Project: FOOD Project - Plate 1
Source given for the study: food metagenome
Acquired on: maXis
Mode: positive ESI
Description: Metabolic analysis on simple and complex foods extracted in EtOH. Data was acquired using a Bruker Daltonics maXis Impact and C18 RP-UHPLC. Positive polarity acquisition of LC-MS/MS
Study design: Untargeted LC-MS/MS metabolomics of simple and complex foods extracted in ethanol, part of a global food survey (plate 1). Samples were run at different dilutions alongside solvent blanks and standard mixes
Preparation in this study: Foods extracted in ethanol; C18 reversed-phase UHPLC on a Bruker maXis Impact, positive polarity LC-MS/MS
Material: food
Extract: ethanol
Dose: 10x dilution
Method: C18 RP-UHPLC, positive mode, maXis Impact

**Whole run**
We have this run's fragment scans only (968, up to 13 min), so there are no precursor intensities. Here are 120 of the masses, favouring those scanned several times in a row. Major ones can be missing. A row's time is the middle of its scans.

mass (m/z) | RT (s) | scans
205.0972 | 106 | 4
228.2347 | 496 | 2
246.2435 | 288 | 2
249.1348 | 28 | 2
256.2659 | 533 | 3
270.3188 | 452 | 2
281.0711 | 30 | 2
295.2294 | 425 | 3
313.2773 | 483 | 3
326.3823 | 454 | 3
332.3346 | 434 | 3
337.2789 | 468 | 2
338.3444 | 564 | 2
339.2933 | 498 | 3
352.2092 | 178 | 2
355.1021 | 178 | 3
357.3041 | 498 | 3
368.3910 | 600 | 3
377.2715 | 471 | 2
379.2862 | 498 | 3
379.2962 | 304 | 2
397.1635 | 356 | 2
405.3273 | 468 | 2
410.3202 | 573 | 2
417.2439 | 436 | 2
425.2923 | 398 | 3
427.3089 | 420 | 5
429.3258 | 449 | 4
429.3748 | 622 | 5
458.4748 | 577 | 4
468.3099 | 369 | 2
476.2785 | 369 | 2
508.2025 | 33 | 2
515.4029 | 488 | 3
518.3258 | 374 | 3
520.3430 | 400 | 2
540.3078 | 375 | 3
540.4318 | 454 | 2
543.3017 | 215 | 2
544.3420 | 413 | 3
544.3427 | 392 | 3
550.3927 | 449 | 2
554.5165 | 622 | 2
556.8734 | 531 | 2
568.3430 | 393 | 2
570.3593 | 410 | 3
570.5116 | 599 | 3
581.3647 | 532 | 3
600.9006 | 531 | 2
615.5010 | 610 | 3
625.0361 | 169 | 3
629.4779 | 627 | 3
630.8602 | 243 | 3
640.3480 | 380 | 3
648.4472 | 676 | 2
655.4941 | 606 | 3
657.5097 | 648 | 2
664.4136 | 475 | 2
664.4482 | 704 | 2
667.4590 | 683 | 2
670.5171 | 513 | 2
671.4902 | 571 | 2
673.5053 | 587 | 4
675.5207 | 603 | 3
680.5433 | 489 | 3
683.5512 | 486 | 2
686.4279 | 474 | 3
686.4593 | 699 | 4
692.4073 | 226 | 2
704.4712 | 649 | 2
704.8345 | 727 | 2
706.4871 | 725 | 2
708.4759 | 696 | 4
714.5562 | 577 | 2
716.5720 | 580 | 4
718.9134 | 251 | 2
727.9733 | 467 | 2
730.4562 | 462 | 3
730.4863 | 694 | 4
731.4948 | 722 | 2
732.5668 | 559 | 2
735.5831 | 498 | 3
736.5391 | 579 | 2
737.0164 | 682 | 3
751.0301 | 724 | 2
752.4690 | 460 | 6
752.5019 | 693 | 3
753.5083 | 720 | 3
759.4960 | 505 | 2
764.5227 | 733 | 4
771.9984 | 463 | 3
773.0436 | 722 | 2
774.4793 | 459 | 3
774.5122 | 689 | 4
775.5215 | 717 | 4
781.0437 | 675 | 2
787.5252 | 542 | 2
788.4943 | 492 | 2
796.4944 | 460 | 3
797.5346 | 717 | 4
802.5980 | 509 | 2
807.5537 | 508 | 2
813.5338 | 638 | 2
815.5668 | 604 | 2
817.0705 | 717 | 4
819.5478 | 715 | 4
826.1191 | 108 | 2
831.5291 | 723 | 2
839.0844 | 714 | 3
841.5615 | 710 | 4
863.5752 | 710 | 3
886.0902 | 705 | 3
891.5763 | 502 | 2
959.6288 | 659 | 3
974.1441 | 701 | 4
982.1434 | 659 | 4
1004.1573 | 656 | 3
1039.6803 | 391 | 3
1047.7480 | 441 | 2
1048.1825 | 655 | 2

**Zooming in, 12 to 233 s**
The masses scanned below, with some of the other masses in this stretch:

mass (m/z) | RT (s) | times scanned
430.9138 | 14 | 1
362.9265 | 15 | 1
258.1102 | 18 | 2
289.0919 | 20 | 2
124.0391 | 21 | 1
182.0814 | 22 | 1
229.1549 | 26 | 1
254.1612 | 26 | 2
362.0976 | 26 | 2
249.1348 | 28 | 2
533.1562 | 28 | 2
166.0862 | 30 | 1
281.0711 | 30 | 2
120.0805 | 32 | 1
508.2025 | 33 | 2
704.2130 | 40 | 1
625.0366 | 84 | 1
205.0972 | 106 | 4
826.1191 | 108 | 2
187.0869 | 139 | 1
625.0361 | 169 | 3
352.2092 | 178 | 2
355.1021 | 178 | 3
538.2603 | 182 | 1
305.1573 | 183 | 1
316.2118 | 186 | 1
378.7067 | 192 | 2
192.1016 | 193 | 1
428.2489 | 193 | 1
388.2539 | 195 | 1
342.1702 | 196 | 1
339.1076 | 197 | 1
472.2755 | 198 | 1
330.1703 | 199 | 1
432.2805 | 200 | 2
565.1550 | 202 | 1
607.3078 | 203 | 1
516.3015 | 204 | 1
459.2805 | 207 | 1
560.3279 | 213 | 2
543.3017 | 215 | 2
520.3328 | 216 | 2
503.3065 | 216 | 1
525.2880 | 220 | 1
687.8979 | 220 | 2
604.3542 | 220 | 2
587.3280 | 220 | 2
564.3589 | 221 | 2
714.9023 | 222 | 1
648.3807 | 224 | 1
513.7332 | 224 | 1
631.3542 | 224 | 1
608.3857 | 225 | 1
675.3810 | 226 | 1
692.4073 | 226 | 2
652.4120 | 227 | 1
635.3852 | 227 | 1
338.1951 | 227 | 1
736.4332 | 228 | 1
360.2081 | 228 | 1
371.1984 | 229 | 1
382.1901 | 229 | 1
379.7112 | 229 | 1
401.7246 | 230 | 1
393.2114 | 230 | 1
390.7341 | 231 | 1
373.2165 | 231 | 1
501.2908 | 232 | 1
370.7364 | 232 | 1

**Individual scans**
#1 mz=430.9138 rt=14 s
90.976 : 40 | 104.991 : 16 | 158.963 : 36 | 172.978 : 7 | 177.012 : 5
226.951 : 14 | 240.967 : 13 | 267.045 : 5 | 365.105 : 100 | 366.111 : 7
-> Likely salt cluster ion. Confidence 0.81.

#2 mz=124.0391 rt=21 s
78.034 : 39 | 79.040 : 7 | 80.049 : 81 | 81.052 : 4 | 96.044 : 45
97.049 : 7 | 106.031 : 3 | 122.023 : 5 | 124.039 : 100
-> [M+H]+ of C6H5NO2, probably nicotinic acid, O=C(O)c1cccnc1. Confidence 0.89.
Peak formulas, by exact mass: 78.034 C5H4N+ loss of CH2O2 | 80.049 C5H6N+ loss of CO2 | 96.044 C5H6NO+ loss of CO | 124.039 precursor
Possible structures for C6H5NO2 [M+H]+ (probability): nicotinic acid, O=C(O)c1cccnc1 (89%) | other (11%)

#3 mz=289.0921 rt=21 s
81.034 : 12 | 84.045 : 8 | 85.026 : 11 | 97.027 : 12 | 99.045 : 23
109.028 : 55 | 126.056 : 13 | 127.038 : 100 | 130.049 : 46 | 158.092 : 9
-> Composition C12H17O8+; not identified further. Confidence 1.00.
Peak formulas, by exact mass: 81.034 C5H5O+ | 97.027 C5H5O2+ loss of C7H12O6 | 99.045 C5H7O2+ loss of C7H10O6 | 109.028 C6H5O2+ loss of C6H12O6 | 127.038 C6H7O3+ loss of C6H10O5

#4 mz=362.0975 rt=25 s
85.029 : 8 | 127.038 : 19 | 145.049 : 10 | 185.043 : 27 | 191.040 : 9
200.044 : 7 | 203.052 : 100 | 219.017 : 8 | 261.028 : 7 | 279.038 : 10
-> Ion formula probably C14H17N3NaO7+. This ion alone may not settle the call. Confidence 0.68.
Peak formulas, by exact mass: 85.029 C4H5O2+ | 200.044 C8H7N3NaO2+ loss of C6H10O5 | 203.052 C6H12NaO6+ loss of C8H5N3O

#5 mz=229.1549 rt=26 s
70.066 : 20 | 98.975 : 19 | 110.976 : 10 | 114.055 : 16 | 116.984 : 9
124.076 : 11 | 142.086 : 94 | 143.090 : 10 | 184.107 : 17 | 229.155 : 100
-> [M]+ of C11H21N2O3; best candidate, uncertain: Tmap, CC(C(=O)N1CCCC1C(=O)[O-])[N+](C)(C)C. A better scan would help confirm this. Confidence 0.63.
Peak formulas, by exact mass: 70.066 C4H8N+ loss of C7H13NO3 | 114.055 C5H8NO2+ loss of C6H13NO | 124.076 C7H10NO+ loss of C4H11NO2 | 142.086 C7H12NO2+ loss of C4H9NO | 229.155 precursor
Possible structures for C11H20N2O3 [M]+ (probability): Tmap, CC(C(=O)N1CCCC1C(=O)[O-])[N+](C)(C)C (63%) | other (37%)

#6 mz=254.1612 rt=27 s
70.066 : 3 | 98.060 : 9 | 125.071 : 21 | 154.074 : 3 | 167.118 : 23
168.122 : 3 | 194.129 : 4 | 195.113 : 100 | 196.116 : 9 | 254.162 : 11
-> Tentatively Verpacamide A, NC(N)=NCCCC1NC(=O)C2CCCN2C1=O or a related isomer (C11H19N5O2, [M+H]+). Confidence 0.68.
Peak formulas, by exact mass: 98.060 C5H8NO+ loss of C6H12N4O | 125.071 C6H9N2O+ loss of C5H11N3O | 167.118 C9H15N2O+ loss of C2H5N3O | 194.129 C10H16N3O+ loss of CH4N2O | 195.113 C10H15N2O2+ loss of CH5N3 | 254.162 precursor

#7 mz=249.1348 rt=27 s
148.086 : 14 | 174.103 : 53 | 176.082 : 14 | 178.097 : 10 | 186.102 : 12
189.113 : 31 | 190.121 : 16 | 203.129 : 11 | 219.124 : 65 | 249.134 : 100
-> Mass differences fit CH2O to 219.124, CH2O2 to 203.129, C2H4O2 to 189.113, C2H5NO2 to 174.103. Formula candidates: C12H17N4O2+, score 0.53. Top candidate: [M+H]+ of C12H16N4O2. Under C12H17N4O2+: assigned ions: 219.124 C11H15N4O+, 203.129 C11H15N4+, 189.113 C10H13N4+, 186.102 C11H12N3+, 178.097 C9H12N3O+, 176.082 C9H10N3O+, 174.103 C10H12N3+, 148.086 C8H10N3+.

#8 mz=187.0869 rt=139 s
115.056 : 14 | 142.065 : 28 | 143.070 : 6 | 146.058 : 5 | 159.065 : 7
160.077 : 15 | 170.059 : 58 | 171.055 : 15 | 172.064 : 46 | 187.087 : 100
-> C11H11N2O+; most likely C11H10N2O as [M+H]+. No structure assigned. Confidence 0.78.
Peak formulas, by exact mass: 115.056 C9H7+ loss of C2H4N2O | 142.065 C10H8N+ loss of CH3NO | 146.058 C9H8NO+ loss of C2H3N | 160.077 C10H10NO+ loss of HCN | 170.059 C11H8NO+ loss of NH3 | 171.055 C10H7N2O+ loss of CH4 | 187.087 precursor

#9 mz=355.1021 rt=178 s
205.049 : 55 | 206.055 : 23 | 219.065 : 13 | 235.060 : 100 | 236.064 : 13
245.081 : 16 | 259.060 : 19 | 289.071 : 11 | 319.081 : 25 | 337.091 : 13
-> Tentatively Biflorin, Cc1cc(=O)c2c(O)c(C3OC(CO)C(O)C(O)C3O)c(O)cc2o1 or a related isomer (C16H18O9, [M+H]+). Confidence 0.52.
Peak formulas, by exact mass: 205.049 C11H9O4+ loss of C5H10O5 | 219.065 C12H11O4+ loss of C4H8O5 | 235.060 C12H11O5+ loss of C4H8O4 | 245.081 C14H13O4+ loss of C2H6O5 | 259.060 C14H11O5+ | 289.071 C15H13O6+ | 319.081 C16H15O7+ loss of 2 H2O | 337.091 C16H17O8+ loss of H2O
Possible structures for C16H18O9 [M+H]+ (probability): Biflorin, Cc1cc(=O)c2c(O)c(C3OC(CO)C(O)C(O)C3O)c(O)cc2o1 (37%) | Isobiflorin, Cc1cc(=O)c2c(O)cc(O)c(C3OC(CO)C(O)C(O)C3O)c2o1 (21%) | other (42%)

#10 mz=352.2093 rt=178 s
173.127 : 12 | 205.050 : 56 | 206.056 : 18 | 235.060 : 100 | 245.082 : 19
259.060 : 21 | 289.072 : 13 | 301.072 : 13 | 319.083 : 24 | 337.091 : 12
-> Ion formula probably C17H31NNaO5+. This ion alone may not settle the call. Some main peaks are unassigned, so the spectrum may be mixed.

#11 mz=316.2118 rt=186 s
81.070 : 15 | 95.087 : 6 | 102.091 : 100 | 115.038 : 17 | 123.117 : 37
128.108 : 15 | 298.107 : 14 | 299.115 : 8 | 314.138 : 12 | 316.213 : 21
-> C16H30NO5+; most likely C16H29NO5 as [M+H]+. No structure assigned. Confidence 0.88.
Peak formulas, by exact mass: 81.070 C6H9+ | 95.087 C7H11+ | 102.091 C5H12NO+ | 115.038 C5H7O3+ | 123.117 C9H15+ loss of C7H15NO5 | 128.108 C7H14NO+ loss of C9H16O4 | 316.213 precursor
Possible structures for C16H29NO5 [M+H]+ (probability): COC(=O)CCC(=O)OCCN1C(C)(C)CC(O)CC1(C)C (11%) | CC1(C)CC(OC(=O)CCCC(=O)O)CC(C)(C)N1CCO (in silico) (3%) | COC(=O)CCC(=O)OC1CC(C)(C)N(CCO)C(C)(C)C1 (in silico) (3%) | other (83%)

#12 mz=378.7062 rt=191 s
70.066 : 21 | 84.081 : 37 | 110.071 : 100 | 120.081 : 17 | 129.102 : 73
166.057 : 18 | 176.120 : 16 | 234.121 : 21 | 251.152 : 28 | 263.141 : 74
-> Small ions: 84.081 C5H10N+, 70.066 C4H8N+.

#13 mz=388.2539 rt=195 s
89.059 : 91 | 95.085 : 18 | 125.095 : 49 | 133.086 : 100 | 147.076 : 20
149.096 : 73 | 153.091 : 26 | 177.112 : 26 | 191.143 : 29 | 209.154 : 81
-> [M+NH4]+ of C16H34O9, probably Octaethylene glycol, OCCOCCOCCOCCOCCOCCOCCOCCO. Confidence 0.75.
Peak formulas, by exact mass: 89.059 C4H9O2+ (piece *CCOCCO) | 95.085 C7H11+ | 125.095 C8H13O+ | 133.086 C6H13O3+ (piece *CCOCCOCCO) | 149.096 C10H13O+ | 153.091 C9H13O2+ | 177.112 C8H17O4+ (piece *CCOCCOCCOCCO) | 191.143 C13H19O+ | 209.154 C13H21O2+
Possible structures for C16H34O9 [M+NH4]+ (probability): Octaethylene glycol, OCCOCCOCCOCCOCCOCCOCCOCCO (75%) | other (25%)

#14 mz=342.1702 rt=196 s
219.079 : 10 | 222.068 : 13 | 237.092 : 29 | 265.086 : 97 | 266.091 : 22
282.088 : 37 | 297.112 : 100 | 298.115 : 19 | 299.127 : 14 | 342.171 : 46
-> Composition C20H24NO4+; not identified further. Confidence 1.00. Class: Aporphines.
Peak formulas, by exact mass: 237.092 C16H13O2+ loss of C4H11NO2 | 265.086 C17H13O3+ | 297.112 C18H17O4+ loss of C2H7N | 299.127 C18H19O4+ loss of C2H5N | 342.171 precursor

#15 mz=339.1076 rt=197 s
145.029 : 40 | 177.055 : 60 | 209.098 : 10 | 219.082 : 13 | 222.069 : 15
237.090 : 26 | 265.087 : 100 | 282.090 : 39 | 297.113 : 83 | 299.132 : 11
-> Composition C16H19O8+; not identified further. A better scan would help confirm this. Some main peaks are unassigned, so the spectrum may be mixed.

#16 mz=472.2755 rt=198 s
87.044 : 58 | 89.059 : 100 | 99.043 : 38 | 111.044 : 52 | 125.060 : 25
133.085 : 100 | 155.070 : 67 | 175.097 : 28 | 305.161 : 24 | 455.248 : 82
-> C20H42NO11+; most likely C20H38O11 as [M+NH4]+. No structure assigned. Confidence 0.90.
Peak formulas, by exact mass: 87.044 C4H7O2+ | 89.059 C4H9O2+ | 99.043 C5H7O2+ | 111.044 C6H7O2+ | 125.060 C7H9O2+ | 133.085 C6H13O3+ | 155.070 C8H11O3+ | 175.097 C8H15O4+ | 455.248 C20H39O11+ loss of NH3
Possible structures for C20H38O11 [M+NH4]+ (probability): OCCOCCOCCOCCOC=COC=COCCOCCOCCOCCO (in silico) (6%) | OCCOCCOCCOCCOC1COC2C(OCCOCCOCCO)COC12 (in silico) (4%) | other (90%)

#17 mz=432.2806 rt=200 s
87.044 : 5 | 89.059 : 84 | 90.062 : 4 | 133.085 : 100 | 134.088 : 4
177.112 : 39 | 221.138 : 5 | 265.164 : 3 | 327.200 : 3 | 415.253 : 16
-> [M+NH4]+ of C18H38O10, probably Nonaethylene glycol, OCCOCCOCCOCCOCCOCCOCCOCCOCCO. Confidence 0.87. Class: Organooxygen compounds.
Peak formulas, by exact mass: 87.044 C4H7O2+ | 89.059 C4H9O2+ (piece *CCOCCO) | 133.085 C6H13O3+ (piece *CCOCCOCCO) | 177.112 C8H17O4+ (piece *CCOCCOCCOCCO) | 221.138 C10H21O5+ (piece *CCOCCOCCOCCOCCO) | 415.253 C18H39O10+ loss of NH3
Possible structures for C18H38O10 [M+NH4]+ (probability): Nonaethylene glycol, OCCOCCOCCOCCOCCOCCOCCOCCOCCO (87%) | other (13%)

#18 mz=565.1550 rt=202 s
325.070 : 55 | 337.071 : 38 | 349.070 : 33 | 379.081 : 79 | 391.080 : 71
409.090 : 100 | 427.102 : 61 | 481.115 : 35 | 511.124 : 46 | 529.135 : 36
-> Composition C26H29O14+; not identified further. Confidence 1.00.
Peak formulas, by exact mass: 325.070 C18H13O6+ | 337.071 C19H13O6+ | 427.102 C22H19O9+ loss of C4H10O5 | 481.115 C25H21O10+ | 511.124 C26H23O11+ loss of 3 H2O | 529.135 C26H25O12+ loss of 2 H2O

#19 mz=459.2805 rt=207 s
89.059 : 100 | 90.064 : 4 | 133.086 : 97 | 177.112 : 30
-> Best structure, with high confidence: decaethylene glycol, OCCOCCOCCOCCOCCOCCOCCOCCOCCOCCO (C20H42O11, [M+H]+). Confidence 0.91. Class: Organooxygen compounds.
Peak formulas, by exact mass: 89.059 C4H9O2+ (piece *CCOCCO) | 133.086 C6H13O3+ (piece *CCOCCOCCO) | 177.112 C8H17O4+ (piece *CCOCCOCCOCCO)
Possible structures for C20H42O11 [M+H]+ (probability): decaethylene glycol, OCCOCCOCCOCCOCCOCCOCCOCCOCCOCCO (91%) | other (9%)

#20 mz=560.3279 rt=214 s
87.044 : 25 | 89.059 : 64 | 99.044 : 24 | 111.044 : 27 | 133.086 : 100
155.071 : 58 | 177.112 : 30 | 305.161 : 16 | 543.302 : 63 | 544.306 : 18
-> C24H50NO13+; most likely C24H46O13 as [M+NH4]+. No structure assigned. Confidence 0.98.
Peak formulas, by exact mass: 87.044 C4H7O2+ | 89.059 C4H9O2+ | 99.044 C5H7O2+ | 111.044 C6H7O2+ | 133.086 C6H13O3+ | 155.071 C8H11O3+ | 177.112 C8H17O4+ | 305.161 C14H25O7+ | 543.302 C24H47O13+ loss of NH3

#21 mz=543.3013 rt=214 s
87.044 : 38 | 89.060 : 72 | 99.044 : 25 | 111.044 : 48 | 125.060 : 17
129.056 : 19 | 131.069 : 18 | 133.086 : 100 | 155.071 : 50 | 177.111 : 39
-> Appears at about the same time as scan 20, and the two masses fit one molecule, C24H46O13, as [M+NH4]+ there and [M+H]+ here. So this ion is probably C24H47O13+.
Peak formulas, by exact mass: 87.044 C4H7O2+ | 89.060 C4H9O2+ | 99.044 C5H7O2+ | 111.044 C6H7O2+ | 125.060 C7H9O2+ | 129.056 C6H9O3+ | 131.069 C6H11O3+ | 133.086 C6H13O3+ | 155.071 C8H11O3+ | 177.111 C8H17O4+
Possible structures for C24H46O13 [M+H]+ (probability): OCCOCCOCCOCCOCCOC1COC2C(OCCOCCOCCOCCO)COC12 (in silico) (9%) | O=C(O)CCCCC(=O)OCCOCCOCCOCCOCCOCCOCCOCCOCCO (4%) | other (87%)

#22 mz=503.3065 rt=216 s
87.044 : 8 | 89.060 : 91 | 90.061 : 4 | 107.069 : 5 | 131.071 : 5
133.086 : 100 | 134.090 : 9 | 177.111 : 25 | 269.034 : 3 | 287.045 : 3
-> [M+H]+ of undecaethylene glycol (C22H46O12); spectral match. C(O)COCCOCCOCCOCCOCCOCCOCCOCCOCCOCCO.
Peak formulas, by exact mass: 87.044 C4H7O2+ | 89.060 C4H9O2+ (piece *CCOCCO) | 107.069 C4H11O3+ (piece *OCCOCCO) | 131.071 C6H11O3+ | 133.086 C6H13O3+ (piece *CCOCCOCCO) | 177.111 C8H17O4+ (piece *CCOCCOCCOCCO)

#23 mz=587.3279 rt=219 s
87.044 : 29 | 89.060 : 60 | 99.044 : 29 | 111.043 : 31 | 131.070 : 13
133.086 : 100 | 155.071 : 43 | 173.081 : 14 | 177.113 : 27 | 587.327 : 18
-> C26H51O14+; most likely C26H50O14 as [M+H]+. No structure assigned. Confidence 0.70.
Peak formulas, by exact mass: 87.044 C4H7O2+ | 89.060 C4H9O2+ | 99.044 C5H7O2+ | 111.043 C6H7O2+ | 131.070 C6H11O3+ | 133.086 C6H13O3+ | 155.071 C8H11O3+ | 173.081 C8H13O4+ | 177.113 C8H17O4+ | 587.327 precursor

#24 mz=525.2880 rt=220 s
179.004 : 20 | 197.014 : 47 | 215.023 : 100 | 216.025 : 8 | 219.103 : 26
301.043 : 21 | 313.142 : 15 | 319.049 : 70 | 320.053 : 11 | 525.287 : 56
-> Appears at about the same time as scan 22, and the two masses fit one molecule, C22H46O12, as [M+H]+ there and [M+Na]+ here. So this ion is probably C22H46NaO12+.

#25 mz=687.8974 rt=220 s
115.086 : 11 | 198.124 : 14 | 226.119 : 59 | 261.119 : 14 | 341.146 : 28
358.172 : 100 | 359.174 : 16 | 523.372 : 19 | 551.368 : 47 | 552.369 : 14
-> Small ions: 115.086 C5H11N2O+.

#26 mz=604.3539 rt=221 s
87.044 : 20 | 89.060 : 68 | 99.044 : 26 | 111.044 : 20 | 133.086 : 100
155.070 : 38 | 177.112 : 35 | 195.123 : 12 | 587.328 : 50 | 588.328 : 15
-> Elutes with scan 23, and the two masses fit one molecule, C26H50O14, as [M+H]+ there and [M+NH4]+ here. So this ion is probably C26H54NO14+.
Peak formulas, by exact mass: 87.044 C4H7O2+ | 89.060 C4H9O2+ | 99.044 C5H7O2+ | 111.044 C6H7O2+ | 133.086 C6H13O3+ | 155.070 C8H11O3+ | 177.112 C8H17O4+ | 195.123 C8H19O5+ | 587.328 C26H51O14+ loss of NH3

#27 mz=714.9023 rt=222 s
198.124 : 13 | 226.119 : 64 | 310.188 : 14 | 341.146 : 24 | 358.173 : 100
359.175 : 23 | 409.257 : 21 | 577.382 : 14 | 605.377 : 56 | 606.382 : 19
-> Not annotated.

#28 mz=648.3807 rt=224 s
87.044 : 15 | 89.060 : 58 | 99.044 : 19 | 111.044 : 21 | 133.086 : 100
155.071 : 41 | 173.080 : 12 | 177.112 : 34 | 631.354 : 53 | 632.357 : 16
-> C28H58NO15+; most likely C28H54O15 as [M+NH4]+. No structure assigned. Confidence 0.94.
Peak formulas, by exact mass: 87.044 C4H7O2+ | 89.060 C4H9O2+ | 99.044 C5H7O2+ | 111.044 C6H7O2+ | 133.086 C6H13O3+ | 155.071 C8H11O3+ | 173.080 C8H13O4+ | 177.112 C8H17O4+ | 631.354 C28H55O15+ loss of NH3
Possible structures for C28H54O15 [M+NH4]+ (probability): OCCOCCOCCOCCOCCOCCOC1COC2C(OCCOCCOCCOCCOCCO)COC12 (in silico) (8%) | O=C(O)CCCCC(=O)OCCOCCOCCOCCOCCOCCOCCOCCOCCOCCOCCO (5%) | other (87%)

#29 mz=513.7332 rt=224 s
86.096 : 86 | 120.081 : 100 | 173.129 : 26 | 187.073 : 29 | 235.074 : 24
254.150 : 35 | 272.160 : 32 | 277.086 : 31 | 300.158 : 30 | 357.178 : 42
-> Small ions: 86.096 C5H12N+.

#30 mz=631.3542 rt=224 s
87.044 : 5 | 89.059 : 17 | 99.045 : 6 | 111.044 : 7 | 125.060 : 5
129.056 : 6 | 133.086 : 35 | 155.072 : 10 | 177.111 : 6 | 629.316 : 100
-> Appears at about the same time as scan 28, and together they fit one molecule, C28H54O15, as [M+NH4]+ there and [M+H]+ here. That would make the ion C28H55O15+.

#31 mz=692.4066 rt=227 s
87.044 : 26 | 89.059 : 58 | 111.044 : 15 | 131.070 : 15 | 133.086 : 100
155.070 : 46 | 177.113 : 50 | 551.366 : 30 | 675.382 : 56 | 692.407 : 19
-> Composition C30H62NO16+; not identified further. Confidence 0.95.
Peak formulas, by exact mass: 87.044 C4H7O2+ | 89.059 C4H9O2+ | 111.044 C6H7O2+ | 131.070 C6H11O3+ | 133.086 C6H13O3+ | 155.070 C8H11O3+ | 177.113 C8H17O4+ | 675.382 C30H59O16+ loss of NH3 | 692.407 precursor

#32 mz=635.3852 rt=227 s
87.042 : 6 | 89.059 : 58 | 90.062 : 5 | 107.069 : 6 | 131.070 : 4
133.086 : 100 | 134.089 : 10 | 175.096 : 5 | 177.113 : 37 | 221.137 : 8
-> [M+H]+ of C28H58O15, probably HO-PEG14-OH, OCCOCCOCCOCCOCCOCCOCCOCCOCCOCCOCCOCCOCCOCCO. Confidence 0.80. Class: Organooxygen compounds.
Peak formulas, by exact mass: 87.042 C4H7O2+ | 89.059 C4H9O2+ (piece *CCOCCO) | 107.069 C4H11O3+ (piece *OCCOCCO) | 131.070 C6H11O3+ | 133.086 C6H13O3+ (piece *CCOCCOCCO) | 175.096 C8H15O4+ | 177.113 C8H17O4+ (piece *CCOCCOCCOCCO) | 221.137 C10H21O5+ (piece *CCOCCOCCOCCOCCO)
Possible structures for C28H58O15 [M+H]+ (probability): HO-PEG14-OH, OCCOCCOCCOCCOCCOCCOCCOCCOCCOCCOCCOCCOCCOCCO (80%) | other (20%)

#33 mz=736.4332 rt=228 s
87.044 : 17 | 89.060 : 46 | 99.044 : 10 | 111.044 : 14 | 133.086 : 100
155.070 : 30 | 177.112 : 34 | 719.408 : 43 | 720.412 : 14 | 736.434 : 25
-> Ion formula probably C32H66NO17+. Confidence 0.56.
Peak formulas, by exact mass: 87.044 C4H7O2+ | 89.060 C4H9O2+ | 99.044 C5H7O2+ | 111.044 C6H7O2+ | 133.086 C6H13O3+ | 155.070 C8H11O3+ | 177.112 C8H17O4+ | 719.408 C32H63O17+ loss of NH3 | 736.434 precursor

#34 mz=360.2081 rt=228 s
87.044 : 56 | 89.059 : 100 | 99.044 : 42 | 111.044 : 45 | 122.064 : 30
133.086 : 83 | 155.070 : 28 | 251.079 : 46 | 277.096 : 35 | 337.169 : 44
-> Small ions: 89.059 C4H9O2+, 87.044 C4H7O2+.

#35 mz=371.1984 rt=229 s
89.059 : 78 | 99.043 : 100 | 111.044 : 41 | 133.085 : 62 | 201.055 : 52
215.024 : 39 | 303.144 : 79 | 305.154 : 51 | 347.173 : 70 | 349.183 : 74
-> Small ions: 89.059 C4H9O2+.

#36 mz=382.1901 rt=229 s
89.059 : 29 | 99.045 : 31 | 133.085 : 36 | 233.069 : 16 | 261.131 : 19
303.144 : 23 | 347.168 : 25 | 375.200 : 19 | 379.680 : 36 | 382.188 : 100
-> Small ions: 89.059 C4H9O2+.

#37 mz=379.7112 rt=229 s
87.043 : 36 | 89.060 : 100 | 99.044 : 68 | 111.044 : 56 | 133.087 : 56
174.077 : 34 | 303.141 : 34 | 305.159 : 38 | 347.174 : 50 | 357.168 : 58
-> Small ions: 89.060 C4H9O2+, 87.043 C4H7O2+.

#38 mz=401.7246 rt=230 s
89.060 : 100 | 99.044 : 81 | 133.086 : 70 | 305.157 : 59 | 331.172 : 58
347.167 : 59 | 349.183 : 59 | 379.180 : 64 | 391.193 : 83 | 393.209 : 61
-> Small ions: 89.060 C4H9O2+.

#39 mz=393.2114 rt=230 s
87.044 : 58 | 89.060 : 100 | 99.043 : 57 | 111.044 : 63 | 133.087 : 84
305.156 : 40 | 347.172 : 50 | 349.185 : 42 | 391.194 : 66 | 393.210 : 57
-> [M+Na]+ of C16H34O9; best candidate, uncertain: Octaethylene glycol, OCCOCCOCCOCCOCCOCCOCCOCCO. Confidence 0.58.
Peak formulas, by exact mass: 87.044 C4H7O2+ | 89.060 C4H9O2+ | 111.044 C6H7O2+ | 133.087 C6H13O3+ | 305.156 C12H26NaO7+ loss of C4H8O2 | 393.210 precursor

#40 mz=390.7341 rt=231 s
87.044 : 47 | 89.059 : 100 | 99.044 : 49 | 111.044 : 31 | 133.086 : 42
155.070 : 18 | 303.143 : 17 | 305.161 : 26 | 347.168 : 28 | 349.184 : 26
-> Small ions: 89.059 C4H9O2+, 87.044 C4H7O2+.

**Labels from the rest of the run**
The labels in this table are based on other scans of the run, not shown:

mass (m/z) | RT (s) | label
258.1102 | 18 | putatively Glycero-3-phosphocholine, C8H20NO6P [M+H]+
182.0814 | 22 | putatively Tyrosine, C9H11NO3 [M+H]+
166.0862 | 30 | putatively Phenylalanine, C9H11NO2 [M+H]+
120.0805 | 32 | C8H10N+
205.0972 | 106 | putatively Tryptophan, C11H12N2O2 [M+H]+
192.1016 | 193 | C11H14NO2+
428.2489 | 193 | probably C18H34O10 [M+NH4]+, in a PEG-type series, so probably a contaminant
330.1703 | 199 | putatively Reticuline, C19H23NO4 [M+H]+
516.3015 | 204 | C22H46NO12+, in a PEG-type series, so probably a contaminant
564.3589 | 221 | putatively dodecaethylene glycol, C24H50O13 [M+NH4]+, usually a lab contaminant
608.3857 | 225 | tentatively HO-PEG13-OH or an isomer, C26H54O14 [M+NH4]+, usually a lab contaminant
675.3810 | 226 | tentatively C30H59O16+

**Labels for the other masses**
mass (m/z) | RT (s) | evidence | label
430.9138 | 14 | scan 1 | probably a salt cluster ion
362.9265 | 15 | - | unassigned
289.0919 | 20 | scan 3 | C12H17O8+
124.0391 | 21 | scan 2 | likely nicotinic acid, C6H5NO2 [M+H]+
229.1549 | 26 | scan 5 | tentatively Tmap, C11H21N2O3 [M]+
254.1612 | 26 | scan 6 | tentatively Verpacamide A or an isomer, C11H19N5O2 [M+H]+
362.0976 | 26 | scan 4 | tentatively C14H17N3NaO7+
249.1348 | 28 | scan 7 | unassigned
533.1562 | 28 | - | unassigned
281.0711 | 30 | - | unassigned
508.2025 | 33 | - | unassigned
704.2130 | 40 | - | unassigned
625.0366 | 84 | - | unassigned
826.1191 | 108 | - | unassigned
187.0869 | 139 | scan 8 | probably C11H10N2O [M+H]+
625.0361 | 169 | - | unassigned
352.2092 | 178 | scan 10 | tentatively C17H31NNaO5+ (the spectrum may be mixed)
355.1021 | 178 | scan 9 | tentatively Biflorin or an isomer, C16H18O9 [M+H]+
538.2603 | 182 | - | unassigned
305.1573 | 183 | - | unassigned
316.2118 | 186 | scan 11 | probably C16H29NO5 [M+H]+
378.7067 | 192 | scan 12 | unassigned
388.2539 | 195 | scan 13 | likely Octaethylene glycol, C16H34O9 [M+NH4]+, usually a lab contaminant
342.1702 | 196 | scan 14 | C20H24NO4+
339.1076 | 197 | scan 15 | probably C16H19O8+ (the spectrum may be mixed)
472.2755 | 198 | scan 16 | probably C20H38O11 [M+NH4]+, in a PEG-type series, so probably a contaminant
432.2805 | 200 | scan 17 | likely Nonaethylene glycol, C18H38O10 [M+NH4]+, usually a lab contaminant
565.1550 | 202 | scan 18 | C26H29O14+
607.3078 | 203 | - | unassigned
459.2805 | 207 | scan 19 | decaethylene glycol, C20H42O11 [M+H]+, usually a lab contaminant
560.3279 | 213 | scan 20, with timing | probably [M+NH4]+ of the molecule that gives 543.3017 (C24H46O13)
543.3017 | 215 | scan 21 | probably C24H46O13 [M+H]+
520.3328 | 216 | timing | probably [M+NH4]+ of the molecule that gives 503.3065 (putatively undecaethylene glycol), usually a lab contaminant
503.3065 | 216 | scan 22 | putatively undecaethylene glycol, C22H46O12 [M+H]+, usually a lab contaminant
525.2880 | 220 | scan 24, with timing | probably [M+Na]+ of the molecule that gives 503.3065 (putatively undecaethylene glycol), usually a lab contaminant
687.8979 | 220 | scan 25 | unassigned
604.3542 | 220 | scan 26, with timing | probably [M+NH4]+ of the molecule that gives 587.3280 (C26H50O14)
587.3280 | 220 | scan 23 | probably C26H50O14 [M+H]+
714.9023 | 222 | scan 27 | unassigned
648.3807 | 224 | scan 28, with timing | probably [M+NH4]+ of the molecule that gives 631.3542 (C28H54O15)
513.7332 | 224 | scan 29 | unassigned
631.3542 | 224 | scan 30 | probably C28H54O15 [M+H]+ (the spectrum may be mixed)
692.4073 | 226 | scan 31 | C30H62NO16+, in a PEG-type series, so probably a contaminant
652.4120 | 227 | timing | probably [M+NH4]+ of the molecule that gives 635.3852 (likely HO-PEG14-OH), usually a lab contaminant
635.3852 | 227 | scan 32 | likely HO-PEG14-OH, C28H58O15 [M+H]+, usually a lab contaminant
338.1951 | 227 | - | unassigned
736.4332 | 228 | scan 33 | tentatively C32H66NO17+, in a PEG-type series, so probably a contaminant
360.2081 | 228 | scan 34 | unassigned
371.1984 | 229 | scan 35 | unassigned
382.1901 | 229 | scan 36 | unassigned
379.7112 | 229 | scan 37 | unassigned
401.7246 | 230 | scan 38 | unassigned
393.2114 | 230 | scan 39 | tentatively Octaethylene glycol, C16H34O9 [M+Na]+, usually a lab contaminant
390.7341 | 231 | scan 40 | unassigned
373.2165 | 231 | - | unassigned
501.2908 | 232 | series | likely a PEG-type polymer or detergent, in a series 44.026 Da apart in neutral mass
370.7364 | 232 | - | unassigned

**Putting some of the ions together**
- At 215 s, 2 masses probably come from one molecule, C24H46O13: 543.3017 [M+H]+ and 560.3279 [M+NH4]+.
- At 216 s, 3 masses probably come from one molecule, putatively undecaethylene glycol (C22H46O12), usually a lab contaminant: 503.3065 [M+H]+, 525.2880 [M+Na]+ and 520.3328 [M+NH4]+.
- At 220 s, 2 masses probably come from one molecule, C26H50O14: 587.3280 [M+H]+ and 604.3542 [M+NH4]+.
- At 224 s, 2 masses probably come from one molecule, C28H54O15: 631.3542 [M+H]+ and 648.3807 [M+NH4]+.
- At 227 s, 2 masses probably come from one molecule, likely HO-PEG14-OH (C28H58O15), usually a lab contaminant: 635.3852 [M+H]+ and 652.4120 [M+NH4]+.